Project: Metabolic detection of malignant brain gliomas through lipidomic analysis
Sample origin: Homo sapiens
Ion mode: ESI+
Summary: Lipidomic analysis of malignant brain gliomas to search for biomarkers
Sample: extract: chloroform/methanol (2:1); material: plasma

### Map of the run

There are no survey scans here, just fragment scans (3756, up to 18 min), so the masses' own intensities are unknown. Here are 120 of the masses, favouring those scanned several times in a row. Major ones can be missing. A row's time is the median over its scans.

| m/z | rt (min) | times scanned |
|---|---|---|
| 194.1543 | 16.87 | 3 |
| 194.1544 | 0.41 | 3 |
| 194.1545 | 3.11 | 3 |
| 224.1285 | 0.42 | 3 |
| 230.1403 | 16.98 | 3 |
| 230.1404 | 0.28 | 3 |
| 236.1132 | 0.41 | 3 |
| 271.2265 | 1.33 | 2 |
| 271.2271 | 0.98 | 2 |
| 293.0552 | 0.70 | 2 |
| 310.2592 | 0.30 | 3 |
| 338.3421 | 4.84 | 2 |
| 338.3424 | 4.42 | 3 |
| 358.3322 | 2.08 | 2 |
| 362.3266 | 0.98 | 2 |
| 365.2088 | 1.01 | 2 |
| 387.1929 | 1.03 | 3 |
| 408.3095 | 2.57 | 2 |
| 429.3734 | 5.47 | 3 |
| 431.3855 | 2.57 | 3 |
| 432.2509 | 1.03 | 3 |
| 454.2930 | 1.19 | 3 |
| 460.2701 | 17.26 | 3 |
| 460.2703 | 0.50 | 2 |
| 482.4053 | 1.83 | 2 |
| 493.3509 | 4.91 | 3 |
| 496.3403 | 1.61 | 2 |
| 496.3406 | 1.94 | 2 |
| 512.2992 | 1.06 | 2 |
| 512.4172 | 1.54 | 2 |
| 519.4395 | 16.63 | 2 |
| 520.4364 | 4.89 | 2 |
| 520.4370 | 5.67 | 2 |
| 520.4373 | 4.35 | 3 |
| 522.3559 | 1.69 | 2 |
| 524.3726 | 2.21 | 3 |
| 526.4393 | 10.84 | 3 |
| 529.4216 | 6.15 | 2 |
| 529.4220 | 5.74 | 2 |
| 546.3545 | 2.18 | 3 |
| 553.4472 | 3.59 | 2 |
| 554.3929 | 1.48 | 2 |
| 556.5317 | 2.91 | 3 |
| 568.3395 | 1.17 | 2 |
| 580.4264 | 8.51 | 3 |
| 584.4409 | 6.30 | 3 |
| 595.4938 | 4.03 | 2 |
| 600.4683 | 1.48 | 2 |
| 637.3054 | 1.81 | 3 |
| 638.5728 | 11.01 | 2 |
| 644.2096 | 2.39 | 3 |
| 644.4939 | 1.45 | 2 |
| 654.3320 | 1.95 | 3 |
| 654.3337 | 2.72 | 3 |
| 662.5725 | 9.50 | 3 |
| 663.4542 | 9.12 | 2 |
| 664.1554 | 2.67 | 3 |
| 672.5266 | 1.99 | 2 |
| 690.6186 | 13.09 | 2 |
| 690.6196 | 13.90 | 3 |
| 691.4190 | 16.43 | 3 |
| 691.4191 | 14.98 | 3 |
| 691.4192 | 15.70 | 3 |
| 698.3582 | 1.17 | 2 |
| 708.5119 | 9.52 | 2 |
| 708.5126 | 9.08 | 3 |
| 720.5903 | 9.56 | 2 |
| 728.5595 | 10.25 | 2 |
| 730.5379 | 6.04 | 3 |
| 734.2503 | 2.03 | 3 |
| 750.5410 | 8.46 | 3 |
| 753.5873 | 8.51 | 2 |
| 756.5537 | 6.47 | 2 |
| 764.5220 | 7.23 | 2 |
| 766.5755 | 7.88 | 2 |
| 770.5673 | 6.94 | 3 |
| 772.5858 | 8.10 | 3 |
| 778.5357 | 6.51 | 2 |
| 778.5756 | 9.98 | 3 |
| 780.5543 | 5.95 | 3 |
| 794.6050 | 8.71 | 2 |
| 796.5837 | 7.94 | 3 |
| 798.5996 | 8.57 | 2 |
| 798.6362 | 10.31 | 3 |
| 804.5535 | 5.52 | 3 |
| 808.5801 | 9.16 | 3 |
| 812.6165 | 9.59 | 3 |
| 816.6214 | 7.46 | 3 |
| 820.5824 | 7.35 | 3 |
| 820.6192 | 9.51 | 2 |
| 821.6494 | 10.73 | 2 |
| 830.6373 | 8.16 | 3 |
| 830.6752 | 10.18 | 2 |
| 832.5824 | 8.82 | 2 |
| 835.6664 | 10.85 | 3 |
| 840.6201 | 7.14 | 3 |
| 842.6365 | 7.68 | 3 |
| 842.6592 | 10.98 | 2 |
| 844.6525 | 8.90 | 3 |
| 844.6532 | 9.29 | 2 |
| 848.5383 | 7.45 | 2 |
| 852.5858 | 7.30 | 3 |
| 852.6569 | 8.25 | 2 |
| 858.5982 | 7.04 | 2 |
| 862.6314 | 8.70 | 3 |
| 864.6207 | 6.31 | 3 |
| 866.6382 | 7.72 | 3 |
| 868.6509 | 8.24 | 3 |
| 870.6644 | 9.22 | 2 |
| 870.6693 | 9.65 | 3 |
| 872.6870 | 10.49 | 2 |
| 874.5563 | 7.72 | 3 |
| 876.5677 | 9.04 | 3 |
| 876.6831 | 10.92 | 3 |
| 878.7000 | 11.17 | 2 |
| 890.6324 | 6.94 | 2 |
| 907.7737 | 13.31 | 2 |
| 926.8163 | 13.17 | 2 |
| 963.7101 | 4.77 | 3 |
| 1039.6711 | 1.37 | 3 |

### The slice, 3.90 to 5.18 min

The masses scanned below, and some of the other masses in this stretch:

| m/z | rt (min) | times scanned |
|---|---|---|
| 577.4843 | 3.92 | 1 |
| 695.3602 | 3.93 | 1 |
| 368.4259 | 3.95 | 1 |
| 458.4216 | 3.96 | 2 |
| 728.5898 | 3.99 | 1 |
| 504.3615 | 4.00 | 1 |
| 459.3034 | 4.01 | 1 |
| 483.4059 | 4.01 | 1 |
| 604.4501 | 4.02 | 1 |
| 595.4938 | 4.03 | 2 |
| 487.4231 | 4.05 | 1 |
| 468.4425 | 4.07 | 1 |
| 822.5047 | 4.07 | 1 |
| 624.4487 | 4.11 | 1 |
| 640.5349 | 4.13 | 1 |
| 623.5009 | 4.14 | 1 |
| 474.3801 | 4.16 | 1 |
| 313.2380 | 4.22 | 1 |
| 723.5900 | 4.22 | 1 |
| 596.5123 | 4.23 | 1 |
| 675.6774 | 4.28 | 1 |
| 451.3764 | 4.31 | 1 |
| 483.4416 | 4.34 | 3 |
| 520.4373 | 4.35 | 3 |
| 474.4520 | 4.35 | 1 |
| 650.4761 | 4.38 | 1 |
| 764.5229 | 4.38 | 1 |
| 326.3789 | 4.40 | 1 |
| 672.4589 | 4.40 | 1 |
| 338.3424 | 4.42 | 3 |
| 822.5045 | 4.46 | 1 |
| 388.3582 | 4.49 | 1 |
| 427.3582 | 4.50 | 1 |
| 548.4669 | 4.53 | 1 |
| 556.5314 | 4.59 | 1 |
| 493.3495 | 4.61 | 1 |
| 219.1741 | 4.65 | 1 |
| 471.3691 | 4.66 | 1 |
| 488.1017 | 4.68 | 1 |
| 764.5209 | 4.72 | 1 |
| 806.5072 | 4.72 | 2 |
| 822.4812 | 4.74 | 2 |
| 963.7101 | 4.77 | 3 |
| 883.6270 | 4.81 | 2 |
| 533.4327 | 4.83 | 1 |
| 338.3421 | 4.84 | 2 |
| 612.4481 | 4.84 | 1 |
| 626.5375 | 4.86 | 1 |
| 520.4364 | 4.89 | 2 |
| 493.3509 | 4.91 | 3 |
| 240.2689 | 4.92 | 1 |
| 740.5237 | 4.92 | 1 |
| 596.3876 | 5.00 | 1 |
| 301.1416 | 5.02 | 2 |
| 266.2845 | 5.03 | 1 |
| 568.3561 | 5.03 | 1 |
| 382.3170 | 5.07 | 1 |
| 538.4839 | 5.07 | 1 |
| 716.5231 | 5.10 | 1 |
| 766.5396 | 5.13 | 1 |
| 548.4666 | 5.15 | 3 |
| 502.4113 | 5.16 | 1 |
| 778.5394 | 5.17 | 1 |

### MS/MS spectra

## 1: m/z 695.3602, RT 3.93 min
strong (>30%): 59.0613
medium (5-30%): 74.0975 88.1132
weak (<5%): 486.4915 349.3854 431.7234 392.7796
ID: Tentative composition C35H57N2O8P2+. This ion alone may not settle the call. (p = 0.62).
Assigned peaks:
- 59.0613 C2H7N2+
- 74.0975 C4H12N+
- 88.1132 C5H14N+

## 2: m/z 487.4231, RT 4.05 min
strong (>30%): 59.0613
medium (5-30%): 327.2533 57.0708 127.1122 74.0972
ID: Fragments with one fitting formula: 74.0972 C4H12N+, 59.0613 C2H7N2+, 57.0708 C4H9+. Tentative formulas, best first: C31H55N2O2+ 0.40.

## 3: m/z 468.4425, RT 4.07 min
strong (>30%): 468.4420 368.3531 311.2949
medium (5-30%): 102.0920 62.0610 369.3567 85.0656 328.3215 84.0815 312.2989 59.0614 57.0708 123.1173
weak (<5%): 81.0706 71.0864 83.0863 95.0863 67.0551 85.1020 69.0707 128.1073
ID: Ion C29H58NO3+, likely [M+H]+ of C29H57NO3; structure open. (p = 0.95).
Possible structures for C29H57NO3 [M+H]+ (probability):
- CCCCCCCCCCCCCCCCCC(=O)OCCN1C(C)(C)CC(O)CC1(C)C 0.49
- not listed 0.51
Assigned peaks:
- 57.0708 C4H9+
- 62.0610 C2H8NO+
- 67.0551 C5H7+
- 71.0864 C5H11+
- 81.0706 C6H9+
- 83.0863 C6H11+
- 84.0815 C5H10N+
- 85.0656 C5H9O+
- 95.0863 C7H11+
- 102.0920 C5H12NO+
- 123.1173 C9H15+
- 311.2949 C20H39O2+
- 328.3215 C20H42NO2+
- 368.3531 C23H46NO2+
- 468.4420 C29H58NO3+ precursor

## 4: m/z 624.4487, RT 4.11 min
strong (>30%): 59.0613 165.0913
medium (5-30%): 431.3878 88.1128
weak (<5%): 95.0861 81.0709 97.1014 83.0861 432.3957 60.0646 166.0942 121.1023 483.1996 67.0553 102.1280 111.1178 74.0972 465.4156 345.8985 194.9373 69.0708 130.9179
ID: Ion C35H62NO8+, likely [M+NH4]+ of C35H58O8; structure open. Some main peaks are unassigned, so the spectrum may be mixed.

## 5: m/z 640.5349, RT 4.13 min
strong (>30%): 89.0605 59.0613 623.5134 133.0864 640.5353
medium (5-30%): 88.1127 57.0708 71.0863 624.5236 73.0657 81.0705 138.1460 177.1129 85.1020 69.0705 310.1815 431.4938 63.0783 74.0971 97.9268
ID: Ion formula C34H74NO9+; adduct and structure open. (p = 0.99). Class: Organooxygen compounds.
Assigned peaks:
- 57.0708 C4H9+
- 69.0705 C5H9+
- 71.0863 C5H11+
- 73.0657 C4H9O+
- 81.0705 C6H9+
- 85.1020 C6H13+
- 623.5134 C34H71O9+ loss of NH3
- 640.5353 C34H74NO9+ precursor

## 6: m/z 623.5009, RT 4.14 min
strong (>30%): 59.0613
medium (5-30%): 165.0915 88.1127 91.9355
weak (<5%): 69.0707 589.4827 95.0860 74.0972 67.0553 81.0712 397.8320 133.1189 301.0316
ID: Fragments with one fitting formula: 88.1127 C5H14N+, 59.0613 C2H7N2+. Tentative formulas, best first: C36H67N2O6+ 0.21.

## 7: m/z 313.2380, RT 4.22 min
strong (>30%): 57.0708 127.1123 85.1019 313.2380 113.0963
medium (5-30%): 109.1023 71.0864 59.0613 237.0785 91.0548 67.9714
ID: Ion formula C18H33O4+; adduct and structure open. (p = 0.91).
Assigned peaks:
- 57.0708 C4H9+
- 71.0864 C5H11+
- 85.1019 C6H13+
- 91.0548 C7H7+
- 109.1023 C8H13+
- 113.0963 C7H13O+
- 127.1123 C8H15O+
- 313.2380 C18H33O4+ precursor

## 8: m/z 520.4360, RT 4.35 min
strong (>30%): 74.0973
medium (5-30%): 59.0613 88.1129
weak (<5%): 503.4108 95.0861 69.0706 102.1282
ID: Formula only (level 4): ion C32H58NO4+; adduct uncertain.
Assigned peaks:
- 95.0861 C7H11+
- 503.4108 C32H55O4+ loss of NH3

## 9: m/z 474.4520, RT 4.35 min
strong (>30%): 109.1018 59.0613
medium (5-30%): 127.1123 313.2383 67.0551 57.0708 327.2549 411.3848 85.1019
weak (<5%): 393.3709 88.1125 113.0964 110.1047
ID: Ion C28H60NO4+, likely [M+NH4]+ of C28H56O4; structure open. (p = 0.97).
Assigned peaks:
- 57.0708 C4H9+
- 67.0551 C5H7+
- 85.1019 C6H13+
- 109.1018 C8H13+
- 127.1123 C8H15O+
- 411.3848 C26H51O3+

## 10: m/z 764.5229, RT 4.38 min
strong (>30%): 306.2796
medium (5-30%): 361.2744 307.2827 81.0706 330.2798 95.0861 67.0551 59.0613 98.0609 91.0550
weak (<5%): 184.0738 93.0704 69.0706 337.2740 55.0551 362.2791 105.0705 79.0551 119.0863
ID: [M+H]+ of C43H74NO8P; a weak lead is LNAPE 20:4/N-18:2, CCCCCC=CCC=CCC=CCC=CCCCC(=O)OCC(O)COP(=O)(O)OCCNC(=O)CCCCCCCC=CCC=CCCCCC or something close to it. (p = 0.51).
Assigned peaks:
- 67.0551 C5H7+
- 69.0706 C5H9+
- 81.0706 C6H9+
- 91.0550 C7H7+
- 93.0704 C7H9+
- 95.0861 C7H11+
- 98.0609 C5H8NO+
- 184.0738 C5H15NO4P+
- 306.2796 C20H36NO+
- 330.2798 C22H36NO+
- 361.2744 C23H37O3+

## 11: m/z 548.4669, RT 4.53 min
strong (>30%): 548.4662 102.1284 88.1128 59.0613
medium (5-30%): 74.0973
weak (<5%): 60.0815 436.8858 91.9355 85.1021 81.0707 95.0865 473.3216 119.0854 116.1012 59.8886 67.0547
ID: Ion formula C32H63NNaO4+; adduct and structure open. This ion alone may not settle the call. (p = 0.93).
Assigned peaks:
- 74.0973 C4H12N+
- 88.1128 C5H14N+
- 102.1284 C6H16N+
- 548.4662 C32H63NNaO4+ precursor

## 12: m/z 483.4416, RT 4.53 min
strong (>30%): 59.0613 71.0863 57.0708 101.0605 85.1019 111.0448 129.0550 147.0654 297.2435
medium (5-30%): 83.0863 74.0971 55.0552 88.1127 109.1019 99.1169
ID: Ion C30H59O4+, likely [M+H]+ of C30H58O4; structure open. (p = 0.98).
Possible structures for C30H58O4 [M+H]+ (probability):
- bis(10-methylundecyl) hexanedioate, CC(C)CCCCCCCCCOC(=O)CCCCC(=O)OCCCCCCCCCC(C)C 0.24
- didodecyl hexanedioate, CCCCCCCCCCCCOC(=O)CCCCC(=O)OCCCCCCCCCCCC 0.09
- bis(2-ethyldecyl) hexanedioate, CCCCCCCCC(CC)COC(=O)CCCCC(=O)OCC(CC)CCCCCCCC 0.05
- bis(2-butyloctyl) hexanedioate, CCCCCCC(CCCC)COC(=O)CCCCC(=O)OCC(CCCC)CCCCCC 0.04
- not listed 0.58
Assigned peaks:
- 55.0552 C4H7+
- 57.0708 C4H9+
- 71.0863 C5H11+
- 83.0863 C6H11+
- 85.1019 C6H13+
- 99.1169 C7H15+
- 101.0605 C5H9O2+
- 109.1019 C8H13+
- 111.0448 C6H7O2+
- 129.0550 C6H9O3+
- 147.0654 C6H11O4+
- 297.2435 C18H33O3+

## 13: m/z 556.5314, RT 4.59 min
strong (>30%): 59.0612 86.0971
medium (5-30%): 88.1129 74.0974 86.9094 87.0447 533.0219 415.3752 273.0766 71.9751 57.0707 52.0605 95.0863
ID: Tentative composition C34H70NO4+. This scan alone may not settle the call. Some main peaks are unassigned, so the spectrum may be mixed.

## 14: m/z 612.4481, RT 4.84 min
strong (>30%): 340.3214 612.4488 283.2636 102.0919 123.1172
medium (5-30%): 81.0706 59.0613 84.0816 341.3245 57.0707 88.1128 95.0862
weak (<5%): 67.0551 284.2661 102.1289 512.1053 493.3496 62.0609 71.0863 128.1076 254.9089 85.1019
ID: Fragments with one fitting formula: 123.1172 C9H15+, 95.0862 C7H11+, 88.1128 C5H14N+, 84.0816 C5H10N+, 81.0706 C6H9+, 59.0613 C2H7N2+, 57.0707 C4H9+.

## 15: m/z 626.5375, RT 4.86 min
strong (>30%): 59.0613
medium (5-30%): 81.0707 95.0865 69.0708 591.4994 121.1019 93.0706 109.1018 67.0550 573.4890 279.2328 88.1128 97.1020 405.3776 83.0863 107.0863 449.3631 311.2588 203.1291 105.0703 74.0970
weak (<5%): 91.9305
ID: Tentative composition C37H72NO6+. The call may need more than this one scan. (p = 0.59).
Assigned peaks:
- 67.0550 C5H7+
- 69.0708 C5H9+
- 81.0707 C6H9+
- 83.0863 C6H11+
- 93.0706 C7H9+
- 95.0865 C7H11+
- 97.1020 C7H13+
- 105.0703 C8H9+
- 107.0863 C8H11+
- 109.1018 C8H13+
- 121.1019 C9H13+
- 203.1291 C10H19O4+
- 279.2328 C18H31O2+
- 311.2588 C19H35O3+
- 573.4890 C37H65O4+ loss of 2 H2O + NH3
- 591.4994 C37H67O5+ loss of H2O + NH3

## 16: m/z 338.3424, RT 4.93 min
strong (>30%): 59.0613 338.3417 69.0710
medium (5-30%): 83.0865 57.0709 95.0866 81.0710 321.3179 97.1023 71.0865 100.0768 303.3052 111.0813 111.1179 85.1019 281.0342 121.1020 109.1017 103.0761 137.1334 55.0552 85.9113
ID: Ion formula C22H44NO+; adduct and structure open. (p = 0.97).
Assigned peaks:
- 55.0552 C4H7+
- 57.0709 C4H9+
- 69.0710 C5H9+
- 71.0865 C5H11+
- 81.0710 C6H9+
- 83.0865 C6H11+
- 85.1019 C6H13+
- 95.0866 C7H11+
- 97.1023 C7H13+
- 100.0768 C5H10NO+
- 109.1017 C8H13+
- 111.0813 C7H11O+
- 111.1179 C8H15+
- 121.1020 C9H13+
- 137.1334 C10H17+
- 303.3052 C22H39+ loss of H2O + NH3
- 321.3179 C22H41O+ loss of NH3
- 338.3417 C22H44NO+ precursor

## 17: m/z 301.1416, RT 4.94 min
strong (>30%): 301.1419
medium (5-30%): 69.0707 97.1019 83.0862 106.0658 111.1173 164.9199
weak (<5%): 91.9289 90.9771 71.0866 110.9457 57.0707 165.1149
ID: Fragments with one fitting formula: 111.1173 C8H15+, 106.0658 C7H8N+, 97.1019 C7H13+, 83.0862 C6H11+, 71.0866 C5H11+, 69.0707 C5H9+, 57.0707 C4H9+.

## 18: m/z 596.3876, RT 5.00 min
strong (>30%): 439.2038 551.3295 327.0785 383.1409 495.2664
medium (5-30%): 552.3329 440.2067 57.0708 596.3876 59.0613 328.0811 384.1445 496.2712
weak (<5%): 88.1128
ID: Fragments with one fitting formula: 59.0613 C2H7N2+, 57.0708 C4H9+.

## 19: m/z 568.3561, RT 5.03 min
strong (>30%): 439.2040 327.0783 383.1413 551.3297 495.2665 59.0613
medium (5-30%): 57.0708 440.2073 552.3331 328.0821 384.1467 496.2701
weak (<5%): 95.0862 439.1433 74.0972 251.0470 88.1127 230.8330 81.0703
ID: Ion C34H51NO4P+, likely [M+NH4]+ of C34H47O4P; structure open. (p = 0.89). Class: Organic phosphoric acids and derivatives.
Possible structures for C34H47O4P [M+NH4]+ (probability):
- bis(2,4-ditert-butylphenyl) phenyl phosphate, CC(C)(C)c1ccc(OP(=O)(Oc2ccccc2)Oc2ccc(C(C)(C)C)cc2C(C)(C)C)c(C(C)(C)C)c1 0.44
- CC(C)(C)c1ccc(OP(=O)(Oc2ccc(C(C)(C)C)cc2)Oc2ccc(C(C)(C)C)cc2C(C)(C)C)cc1 (in silico) 0.04
- not listed 0.52
Assigned peaks:
- 57.0708 C4H9+
- 95.0862 C7H11+
- 327.0783 C18H16O4P+
- 383.1413 C22H24O4P+
- 439.2040 C26H32O4P+
- 495.2665 C30H40O4P+ loss of C4H11N
- 551.3297 C34H48O4P+ loss of NH3

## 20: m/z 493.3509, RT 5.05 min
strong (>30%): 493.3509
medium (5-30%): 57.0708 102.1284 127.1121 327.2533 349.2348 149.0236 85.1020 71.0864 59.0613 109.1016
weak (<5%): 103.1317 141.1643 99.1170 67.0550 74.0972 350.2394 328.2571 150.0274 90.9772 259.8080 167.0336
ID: Tentative composition C27H50NaO6+.
Assigned peaks:
- 57.0708 C4H9+
- 67.0550 C5H7+
- 71.0864 C5H11+
- 85.1020 C6H13+
- 99.1170 C7H15+
- 109.1016 C8H13+
- 127.1121 C8H15O+
- 141.1643 C10H21+
- 149.0236 C8H5O3+
- 349.2348 C19H34NaO4+
- 493.3509 C27H50NaO6+ precursor

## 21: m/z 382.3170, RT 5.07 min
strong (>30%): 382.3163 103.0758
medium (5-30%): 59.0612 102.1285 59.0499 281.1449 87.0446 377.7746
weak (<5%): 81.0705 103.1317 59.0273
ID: Fragments with one fitting formula: 102.1285 C6H16N+, 87.0446 C4H7O2+, 81.0705 C6H9+, 59.0612 C2H7N2+, 59.0499 C3H7O+. Tentative formulas, best first: C20H40N5O2+ 0.22.

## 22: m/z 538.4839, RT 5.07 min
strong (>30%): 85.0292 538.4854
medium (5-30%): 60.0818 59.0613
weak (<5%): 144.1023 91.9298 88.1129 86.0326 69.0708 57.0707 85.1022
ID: Ion formula C33H64NO4+; adduct and structure open. (p = 0.98).
Assigned peaks:
- 60.0818 C3H10N+
- 85.0292 C4H5O2+
- 144.1023 C7H14NO2+
- 538.4854 C33H64NO4+ precursor

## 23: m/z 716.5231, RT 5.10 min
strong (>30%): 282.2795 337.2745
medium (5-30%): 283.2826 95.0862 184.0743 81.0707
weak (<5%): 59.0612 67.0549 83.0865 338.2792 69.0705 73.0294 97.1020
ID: Tentative composition C39H75NO8P+. (p = 0.62). Class: Glycerophospholipids.
Possible structures for C39H74NO8P [M+H]+ (probability):
- CCCCCC=CCC=CCCCCCCCC(=O)OCC(O)COP(=O)(O)OCCNC(=O)CCCCCCCCCCCCCCC 0.17
- not listed 0.83
Assigned peaks:
- 81.0707 C6H9+
- 95.0862 C7H11+
- 184.0743 C5H15NO4P+
- 282.2795 C18H36NO+
- 337.2745 C21H37O3+

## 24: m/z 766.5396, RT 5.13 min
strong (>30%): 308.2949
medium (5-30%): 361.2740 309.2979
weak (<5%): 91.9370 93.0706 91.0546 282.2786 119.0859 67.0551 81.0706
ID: Ion formula C43H77NO8P+; adduct and structure open. (p = 0.95). Class: Glycerophospholipids.
Assigned peaks:
- 308.2949 C20H38NO+
- 361.2740 C23H37O3+

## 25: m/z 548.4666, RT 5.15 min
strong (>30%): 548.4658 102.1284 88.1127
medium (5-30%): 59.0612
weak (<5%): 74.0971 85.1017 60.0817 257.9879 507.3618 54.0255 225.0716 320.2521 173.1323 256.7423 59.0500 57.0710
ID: Ion C32H63NNaO4+, likely [M+Na]+ of C32H63NO4; structure open. This ion alone may not settle the call. (p = 0.70).
Assigned peaks:
- 74.0971 C4H12N+
- 85.1017 C6H13+
- 88.1127 C5H14N+
- 102.1284 C6H16N+
- 548.4658 C32H63NNaO4+ precursor

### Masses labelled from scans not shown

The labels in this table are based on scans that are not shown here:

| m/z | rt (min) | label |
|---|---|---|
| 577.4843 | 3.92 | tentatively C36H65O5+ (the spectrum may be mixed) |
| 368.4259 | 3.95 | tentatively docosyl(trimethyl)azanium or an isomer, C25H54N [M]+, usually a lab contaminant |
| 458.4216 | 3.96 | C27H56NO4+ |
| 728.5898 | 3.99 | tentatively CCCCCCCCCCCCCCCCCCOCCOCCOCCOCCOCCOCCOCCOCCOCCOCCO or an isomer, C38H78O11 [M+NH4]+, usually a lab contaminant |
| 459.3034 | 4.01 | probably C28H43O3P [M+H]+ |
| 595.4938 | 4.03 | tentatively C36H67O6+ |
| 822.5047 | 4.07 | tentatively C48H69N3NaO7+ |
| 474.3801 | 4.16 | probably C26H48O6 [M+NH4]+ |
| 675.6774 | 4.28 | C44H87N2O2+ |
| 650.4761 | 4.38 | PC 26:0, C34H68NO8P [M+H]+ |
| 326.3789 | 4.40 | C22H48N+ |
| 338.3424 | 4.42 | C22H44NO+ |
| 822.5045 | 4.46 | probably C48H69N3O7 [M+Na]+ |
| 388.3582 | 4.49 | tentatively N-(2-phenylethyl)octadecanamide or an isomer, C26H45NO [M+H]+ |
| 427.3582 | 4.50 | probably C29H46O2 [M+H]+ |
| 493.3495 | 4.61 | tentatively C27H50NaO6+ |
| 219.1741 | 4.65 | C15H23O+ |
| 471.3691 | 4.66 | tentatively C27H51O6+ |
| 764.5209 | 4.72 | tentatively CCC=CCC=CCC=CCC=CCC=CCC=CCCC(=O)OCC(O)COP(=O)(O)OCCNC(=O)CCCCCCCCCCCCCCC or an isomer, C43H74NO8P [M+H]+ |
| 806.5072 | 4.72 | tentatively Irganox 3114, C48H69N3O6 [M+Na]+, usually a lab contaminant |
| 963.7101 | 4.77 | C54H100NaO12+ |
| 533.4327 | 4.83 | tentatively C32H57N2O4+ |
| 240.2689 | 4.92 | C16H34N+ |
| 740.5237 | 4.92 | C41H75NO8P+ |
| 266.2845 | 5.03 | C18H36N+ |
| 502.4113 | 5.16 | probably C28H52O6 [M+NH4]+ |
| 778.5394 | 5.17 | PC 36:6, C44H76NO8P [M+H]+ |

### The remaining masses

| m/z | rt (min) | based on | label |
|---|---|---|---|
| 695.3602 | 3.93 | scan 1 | tentatively C35H57N2O8P2+ |
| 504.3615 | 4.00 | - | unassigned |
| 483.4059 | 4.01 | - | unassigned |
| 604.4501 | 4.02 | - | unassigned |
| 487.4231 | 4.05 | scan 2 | unassigned |
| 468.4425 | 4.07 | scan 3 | probably C29H57NO3 [M+H]+ |
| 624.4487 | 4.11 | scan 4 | probably C35H58O8 [M+NH4]+ (the spectrum may be mixed) |
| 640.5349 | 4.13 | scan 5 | C34H74NO9+ |
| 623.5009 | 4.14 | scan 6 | unassigned |
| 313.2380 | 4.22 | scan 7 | C18H33O4+ |
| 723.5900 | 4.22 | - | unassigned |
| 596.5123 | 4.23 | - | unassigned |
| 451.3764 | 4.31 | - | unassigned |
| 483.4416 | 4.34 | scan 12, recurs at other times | probably C30H58O4 [M+H]+ (perhaps background, or a peak's tail) |
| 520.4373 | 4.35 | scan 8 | C32H58NO4+ |
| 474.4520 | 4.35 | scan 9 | probably C28H56O4 [M+NH4]+ |
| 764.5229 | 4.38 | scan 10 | tentatively LNAPE 20:4/N-18:2 or an isomer, C43H74NO8P [M+H]+ |
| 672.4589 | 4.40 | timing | probably [M+Na]+ of the molecule that gives 650.4761 (PC 26:0) |
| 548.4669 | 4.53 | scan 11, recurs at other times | probably C32H63NNaO4+ (perhaps background, or a peak's tail) |
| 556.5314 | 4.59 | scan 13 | tentatively C34H70NO4+ (the spectrum may be mixed) |
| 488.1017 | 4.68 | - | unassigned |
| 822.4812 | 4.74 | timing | probably [M+K]+ of the molecule that gives 806.5072 (tentatively Irganox 3114), usually a lab contaminant |
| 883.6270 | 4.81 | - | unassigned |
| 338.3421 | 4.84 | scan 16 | C22H44NO+ |
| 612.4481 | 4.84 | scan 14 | unassigned |
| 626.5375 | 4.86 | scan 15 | tentatively C37H72NO6+ |
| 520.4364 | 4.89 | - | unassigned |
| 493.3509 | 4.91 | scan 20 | tentatively C27H50NaO6+ |
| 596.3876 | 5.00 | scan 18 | unassigned |
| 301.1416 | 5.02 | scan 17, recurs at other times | unassigned (perhaps background, or a peak's tail) |
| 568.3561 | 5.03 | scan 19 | probably C34H47O4P [M+NH4]+ |
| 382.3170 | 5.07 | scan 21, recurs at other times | unassigned (perhaps background, or a peak's tail) |
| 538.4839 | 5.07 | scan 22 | C33H64NO4+ |
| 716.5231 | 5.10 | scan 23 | tentatively C39H75NO8P+ |
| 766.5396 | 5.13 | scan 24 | C43H77NO8P+ |
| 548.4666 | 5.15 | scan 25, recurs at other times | probably C32H63NO4 [M+Na]+ (perhaps background, or a peak's tail) |

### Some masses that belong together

- At 4.38 min, 2 masses probably come from one molecule, PC 26:0 (C34H68NO8P): 650.4761 [M+H]+ and 672.4589 [M+Na]+.
- At 4.72 min, 2 masses probably come from one molecule, tentatively Irganox 3114 (C48H69N3O6), usually a lab contaminant: 806.5072 [M+Na]+ and 822.4812 [M+K]+.